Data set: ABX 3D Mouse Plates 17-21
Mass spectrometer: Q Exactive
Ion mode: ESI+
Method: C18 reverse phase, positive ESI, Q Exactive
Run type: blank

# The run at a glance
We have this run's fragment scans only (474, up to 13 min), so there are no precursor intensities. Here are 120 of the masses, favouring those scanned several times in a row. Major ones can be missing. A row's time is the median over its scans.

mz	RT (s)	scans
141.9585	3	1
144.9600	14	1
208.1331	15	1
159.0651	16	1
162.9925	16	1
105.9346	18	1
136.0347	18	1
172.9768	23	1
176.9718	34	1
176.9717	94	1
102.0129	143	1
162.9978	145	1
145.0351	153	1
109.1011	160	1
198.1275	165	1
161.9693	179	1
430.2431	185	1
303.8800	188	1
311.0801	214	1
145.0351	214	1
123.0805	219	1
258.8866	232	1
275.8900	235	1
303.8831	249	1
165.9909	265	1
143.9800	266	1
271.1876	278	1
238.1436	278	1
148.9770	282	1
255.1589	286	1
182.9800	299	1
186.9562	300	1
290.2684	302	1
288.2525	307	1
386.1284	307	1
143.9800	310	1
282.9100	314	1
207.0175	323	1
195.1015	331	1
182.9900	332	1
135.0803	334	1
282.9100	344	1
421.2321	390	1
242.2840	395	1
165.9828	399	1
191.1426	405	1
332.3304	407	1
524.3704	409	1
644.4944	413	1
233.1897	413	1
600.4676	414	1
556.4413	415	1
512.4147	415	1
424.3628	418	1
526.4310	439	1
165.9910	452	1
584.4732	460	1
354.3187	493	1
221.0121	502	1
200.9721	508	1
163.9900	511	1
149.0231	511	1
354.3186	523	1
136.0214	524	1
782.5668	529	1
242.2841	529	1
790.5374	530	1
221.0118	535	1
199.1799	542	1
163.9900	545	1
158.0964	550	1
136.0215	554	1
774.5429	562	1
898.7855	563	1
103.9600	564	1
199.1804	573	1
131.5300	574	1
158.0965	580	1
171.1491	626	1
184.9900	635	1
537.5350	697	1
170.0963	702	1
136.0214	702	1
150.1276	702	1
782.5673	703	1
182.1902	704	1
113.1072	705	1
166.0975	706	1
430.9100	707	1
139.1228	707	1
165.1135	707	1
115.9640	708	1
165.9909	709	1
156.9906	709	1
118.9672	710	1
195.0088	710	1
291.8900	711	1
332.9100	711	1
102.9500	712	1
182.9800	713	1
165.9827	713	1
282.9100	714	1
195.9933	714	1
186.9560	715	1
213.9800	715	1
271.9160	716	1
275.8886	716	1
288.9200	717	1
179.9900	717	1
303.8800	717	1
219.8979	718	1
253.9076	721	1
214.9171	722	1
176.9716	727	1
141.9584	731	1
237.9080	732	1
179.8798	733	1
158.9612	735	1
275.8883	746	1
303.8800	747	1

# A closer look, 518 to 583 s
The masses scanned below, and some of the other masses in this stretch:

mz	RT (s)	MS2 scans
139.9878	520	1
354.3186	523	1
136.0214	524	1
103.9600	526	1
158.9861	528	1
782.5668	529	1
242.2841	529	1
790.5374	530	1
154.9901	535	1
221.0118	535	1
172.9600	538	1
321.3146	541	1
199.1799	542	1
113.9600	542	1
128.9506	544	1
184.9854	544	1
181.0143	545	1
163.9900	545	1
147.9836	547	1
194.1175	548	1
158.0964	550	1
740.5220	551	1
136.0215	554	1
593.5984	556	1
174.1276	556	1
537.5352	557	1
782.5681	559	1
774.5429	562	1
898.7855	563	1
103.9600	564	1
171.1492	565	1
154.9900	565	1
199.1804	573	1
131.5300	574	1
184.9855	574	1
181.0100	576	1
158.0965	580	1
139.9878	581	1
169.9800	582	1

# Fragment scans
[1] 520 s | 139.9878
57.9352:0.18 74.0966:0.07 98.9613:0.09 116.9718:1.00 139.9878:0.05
Likely nickel adduct ion: NiC4H6N2+.

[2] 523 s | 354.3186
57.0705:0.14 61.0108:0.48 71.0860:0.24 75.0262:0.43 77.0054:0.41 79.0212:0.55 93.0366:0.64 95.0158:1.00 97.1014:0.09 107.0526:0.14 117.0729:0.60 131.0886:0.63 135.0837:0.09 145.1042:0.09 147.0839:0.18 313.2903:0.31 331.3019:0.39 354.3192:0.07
No formula scored well. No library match.

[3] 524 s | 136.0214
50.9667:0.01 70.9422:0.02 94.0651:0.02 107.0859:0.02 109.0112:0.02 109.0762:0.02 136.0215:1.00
Reads as inorganic or metal-containing ion. This scan alone may not settle the call.

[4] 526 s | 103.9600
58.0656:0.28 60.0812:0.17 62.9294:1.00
Reads as inorganic or metal-containing ion. This scan alone may not settle the call.

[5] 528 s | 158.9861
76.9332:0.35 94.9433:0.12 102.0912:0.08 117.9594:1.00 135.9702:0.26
Reads as inorganic or metal-containing ion.

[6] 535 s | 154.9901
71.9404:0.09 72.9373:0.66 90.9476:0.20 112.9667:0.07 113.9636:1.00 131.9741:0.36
Reads as inorganic or metal-containing ion.

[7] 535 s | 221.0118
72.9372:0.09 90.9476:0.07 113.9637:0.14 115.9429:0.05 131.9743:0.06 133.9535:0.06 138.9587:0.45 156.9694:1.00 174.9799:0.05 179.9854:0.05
Reads as inorganic or metal-containing ion.

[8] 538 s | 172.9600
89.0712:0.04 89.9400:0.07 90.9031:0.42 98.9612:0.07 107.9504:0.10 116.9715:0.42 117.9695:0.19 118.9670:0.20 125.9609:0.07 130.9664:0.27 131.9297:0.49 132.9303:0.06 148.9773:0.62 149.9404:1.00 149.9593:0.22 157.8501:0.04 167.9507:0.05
Reads as inorganic or metal-containing ion.

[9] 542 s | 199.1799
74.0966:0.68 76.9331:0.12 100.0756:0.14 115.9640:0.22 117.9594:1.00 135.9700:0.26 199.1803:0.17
Assigned ions: 100.0756 C5H10NO+, 74.0966 C4H12N+. Ion C11H23N2O+, likely [M+H]+ of C11H22N2O; structure open. Much of the strong signal is not assigned to this ion.

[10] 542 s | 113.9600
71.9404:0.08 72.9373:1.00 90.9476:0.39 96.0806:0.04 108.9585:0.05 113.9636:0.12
Reads as inorganic or metal-containing ion.

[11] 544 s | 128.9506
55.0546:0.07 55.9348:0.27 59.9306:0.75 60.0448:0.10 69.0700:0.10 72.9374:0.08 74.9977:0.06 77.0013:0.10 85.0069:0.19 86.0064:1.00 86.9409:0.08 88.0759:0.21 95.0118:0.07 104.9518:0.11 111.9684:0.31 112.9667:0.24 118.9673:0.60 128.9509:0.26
Reads as inorganic or metal-containing ion. This scan alone may not settle the call.

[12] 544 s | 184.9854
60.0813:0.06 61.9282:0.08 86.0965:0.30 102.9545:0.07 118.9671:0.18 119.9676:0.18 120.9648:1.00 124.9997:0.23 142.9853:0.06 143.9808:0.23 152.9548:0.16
Reads as inorganic or metal-containing ion.

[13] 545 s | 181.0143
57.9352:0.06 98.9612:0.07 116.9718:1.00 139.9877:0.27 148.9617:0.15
Reads as inorganic or metal-containing ion.

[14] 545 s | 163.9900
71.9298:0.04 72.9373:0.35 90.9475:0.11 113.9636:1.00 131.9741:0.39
Reads as inorganic or metal-containing ion.

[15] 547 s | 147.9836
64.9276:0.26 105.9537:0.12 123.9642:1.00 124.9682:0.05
Reads as inorganic or metal-containing ion.

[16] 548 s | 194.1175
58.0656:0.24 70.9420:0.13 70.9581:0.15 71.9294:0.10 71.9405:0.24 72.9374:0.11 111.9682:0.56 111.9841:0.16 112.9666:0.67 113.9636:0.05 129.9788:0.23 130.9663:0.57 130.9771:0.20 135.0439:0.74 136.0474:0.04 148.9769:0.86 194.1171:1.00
Neutral losses: C3H9N to 135.0439. Assigned ions: 135.0439 C8H7O2+, 58.0656 C3H8N+. Tentative composition C11H16NO2+. Much of the strong signal is not assigned to this ion.

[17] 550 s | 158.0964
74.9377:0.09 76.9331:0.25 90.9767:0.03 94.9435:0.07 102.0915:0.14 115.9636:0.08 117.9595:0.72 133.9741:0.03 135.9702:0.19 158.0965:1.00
Reads as inorganic or metal-containing ion.

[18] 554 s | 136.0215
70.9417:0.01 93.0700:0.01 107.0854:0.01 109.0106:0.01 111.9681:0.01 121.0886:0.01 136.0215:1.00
Neutral losses: HCN to 109.0106. Tentative composition C7H6NS+.

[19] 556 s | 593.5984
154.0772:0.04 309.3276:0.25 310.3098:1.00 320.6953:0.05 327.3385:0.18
Fragments: 310.3098 C20H40NO+, 309.3276 C20H41N2+. Likely CCCCCCCCCCCCCCCCCC(=O)NCCNC(=O)CCCCCCCCCCCCCCCCC or a close isomer (C38H76N2O2, [M+H]+). Likely class: Fatty Acyls.

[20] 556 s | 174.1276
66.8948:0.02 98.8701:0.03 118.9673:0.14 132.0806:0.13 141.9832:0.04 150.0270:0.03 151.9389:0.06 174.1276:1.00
Neutral losses: C3H6 to 132.0806. Ion C12H16N+, likely [M+H]+ of C12H15N; structure open.

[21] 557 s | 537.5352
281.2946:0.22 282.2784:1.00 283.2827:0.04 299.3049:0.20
Fragment formulas: 299.3049 C18H39N2O+, 282.2784 C18H36NO+, 281.2946 C18H37N2+. Tentatively N-[2-(hexadecanoylamino)ethyl]hexadecanamide, CCCCCCCCCCCCCCCC(=O)NCCNC(=O)CCCCCCCCCCCCCCC or a related isomer (C34H68N2O2, [M+H]+). Likely class: Fatty Acyls.
Structure candidates for C34H68N2O2 [M+H]+, most likely first: 0.39 N-[2-(hexadecanoylamino)ethyl]hexadecanamide, CCCCCCCCCCCCCCCC(=O)NCCNC(=O)CCCCCCCCCCCCCCC; 0.61 not listed

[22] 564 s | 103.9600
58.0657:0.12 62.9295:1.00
Reads as inorganic or metal-containing ion. This scan alone may not settle the call.

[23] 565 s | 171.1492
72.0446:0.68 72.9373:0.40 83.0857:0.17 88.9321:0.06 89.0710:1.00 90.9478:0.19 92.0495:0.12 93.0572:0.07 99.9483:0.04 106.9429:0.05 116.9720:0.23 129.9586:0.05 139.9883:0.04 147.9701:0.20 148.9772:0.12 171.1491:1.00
Assigned product ions: 89.0710 C3H9N2O+, 83.0857 C6H11+, 72.0446 C3H6NO+. [M+H]+ of C9H18N2O; best candidate, uncertain: 3-Cyclohexyl-1,1-dimethylurea, CN(C)C(=O)NC1CCCCC1.
Structure candidates for C9H18N2O [M+H]+, most likely first: 0.59 3-Cyclohexyl-1,1-dimethylurea, CN(C)C(=O)NC1CCCCC1; 0.41 not listed

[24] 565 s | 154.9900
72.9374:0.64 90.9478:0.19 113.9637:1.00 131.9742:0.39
Reads as inorganic or metal-containing ion.

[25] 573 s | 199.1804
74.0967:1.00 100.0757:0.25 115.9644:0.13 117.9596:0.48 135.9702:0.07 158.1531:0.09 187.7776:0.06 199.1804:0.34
Assigned ions: 158.1531 C9H20NO+, 100.0757 C5H10NO+, 74.0967 C4H12N+. Ion C11H23N2O+, likely [M+H]+ of C11H22N2O; structure open. Likely class: Organic carbonic acids and derivatives.
Structure candidates for C11H22N2O [M+H]+, most likely first: 0.49 3-cyclohexyl-1,1-diethylurea, CCN(CC)C(=O)NC1CCCCC1; 0.51 not listed

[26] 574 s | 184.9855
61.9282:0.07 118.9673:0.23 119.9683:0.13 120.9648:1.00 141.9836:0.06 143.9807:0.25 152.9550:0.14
Reads as inorganic or metal-containing ion.

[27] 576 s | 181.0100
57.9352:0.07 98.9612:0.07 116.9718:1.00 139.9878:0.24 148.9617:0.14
Reads as inorganic or metal-containing ion.

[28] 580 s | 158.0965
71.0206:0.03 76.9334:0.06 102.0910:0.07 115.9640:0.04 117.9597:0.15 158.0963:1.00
Reads as inorganic or metal-containing ion. This scan alone may not settle the call.

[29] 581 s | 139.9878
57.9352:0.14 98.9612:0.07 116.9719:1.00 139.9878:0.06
Reads as inorganic or metal-containing ion.

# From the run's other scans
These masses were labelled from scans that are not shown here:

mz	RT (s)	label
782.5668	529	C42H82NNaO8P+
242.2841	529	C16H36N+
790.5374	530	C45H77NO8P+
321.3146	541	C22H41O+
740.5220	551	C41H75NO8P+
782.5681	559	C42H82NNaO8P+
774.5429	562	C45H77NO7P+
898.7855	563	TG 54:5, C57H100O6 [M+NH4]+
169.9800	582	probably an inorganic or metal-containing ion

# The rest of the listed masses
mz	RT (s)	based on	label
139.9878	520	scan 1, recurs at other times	probably a nickel adduct ion (perhaps background, or a peak's tail)
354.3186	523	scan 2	unlabelled
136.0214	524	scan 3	probably an inorganic or metal-containing ion
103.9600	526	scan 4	probably an inorganic or metal-containing ion
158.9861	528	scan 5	probably an inorganic or metal-containing ion
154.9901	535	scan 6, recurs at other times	probably an inorganic or metal-containing ion (perhaps background, or a peak's tail)
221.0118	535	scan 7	probably an inorganic or metal-containing ion
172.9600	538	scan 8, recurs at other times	probably an inorganic or metal-containing ion (perhaps background, or a peak's tail)
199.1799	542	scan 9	probably C11H22N2O [M+H]+ (the spectrum may be mixed)
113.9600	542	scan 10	probably an inorganic or metal-containing ion
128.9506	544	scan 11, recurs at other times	probably an inorganic or metal-containing ion (perhaps background, or a peak's tail)
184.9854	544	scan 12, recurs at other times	probably an inorganic or metal-containing ion (perhaps background, or a peak's tail)
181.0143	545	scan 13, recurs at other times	probably an inorganic or metal-containing ion (perhaps background, or a peak's tail)
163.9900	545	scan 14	probably an inorganic or metal-containing ion
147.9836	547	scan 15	probably an inorganic or metal-containing ion
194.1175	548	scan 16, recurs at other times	tentatively C11H16NO2+ (the spectrum may be mixed) (perhaps background, or a peak's tail)
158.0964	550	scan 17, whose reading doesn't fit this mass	unlabelled
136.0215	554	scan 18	tentatively C7H6NS+
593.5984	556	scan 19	likely CCCCCCCCCCCCCCCCCC(=O)NCCNC(=O)CCCCCCCCCCCCCCCCC or an isomer, C38H76N2O2 [M+H]+, usually a lab contaminant
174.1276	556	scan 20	probably C12H15N [M+H]+
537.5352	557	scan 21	tentatively N-[2-(hexadecanoylamino)ethyl]hexadecanamide or an isomer, C34H68N2O2 [M+H]+, usually a lab contaminant
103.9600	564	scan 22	probably an inorganic or metal-containing ion
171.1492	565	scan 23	tentatively 3-Cyclohexyl-1,1-dimethylurea, C9H18N2O [M+H]+
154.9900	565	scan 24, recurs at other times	probably an inorganic or metal-containing ion (perhaps background, or a peak's tail)
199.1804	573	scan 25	probably C11H22N2O [M+H]+
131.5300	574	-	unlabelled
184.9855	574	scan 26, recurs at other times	probably an inorganic or metal-containing ion (perhaps background, or a peak's tail)
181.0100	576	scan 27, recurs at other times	probably an inorganic or metal-containing ion (perhaps background, or a peak's tail)
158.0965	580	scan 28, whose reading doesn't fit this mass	unlabelled
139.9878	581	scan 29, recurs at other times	probably an inorganic or metal-containing ion (perhaps background, or a peak's tail)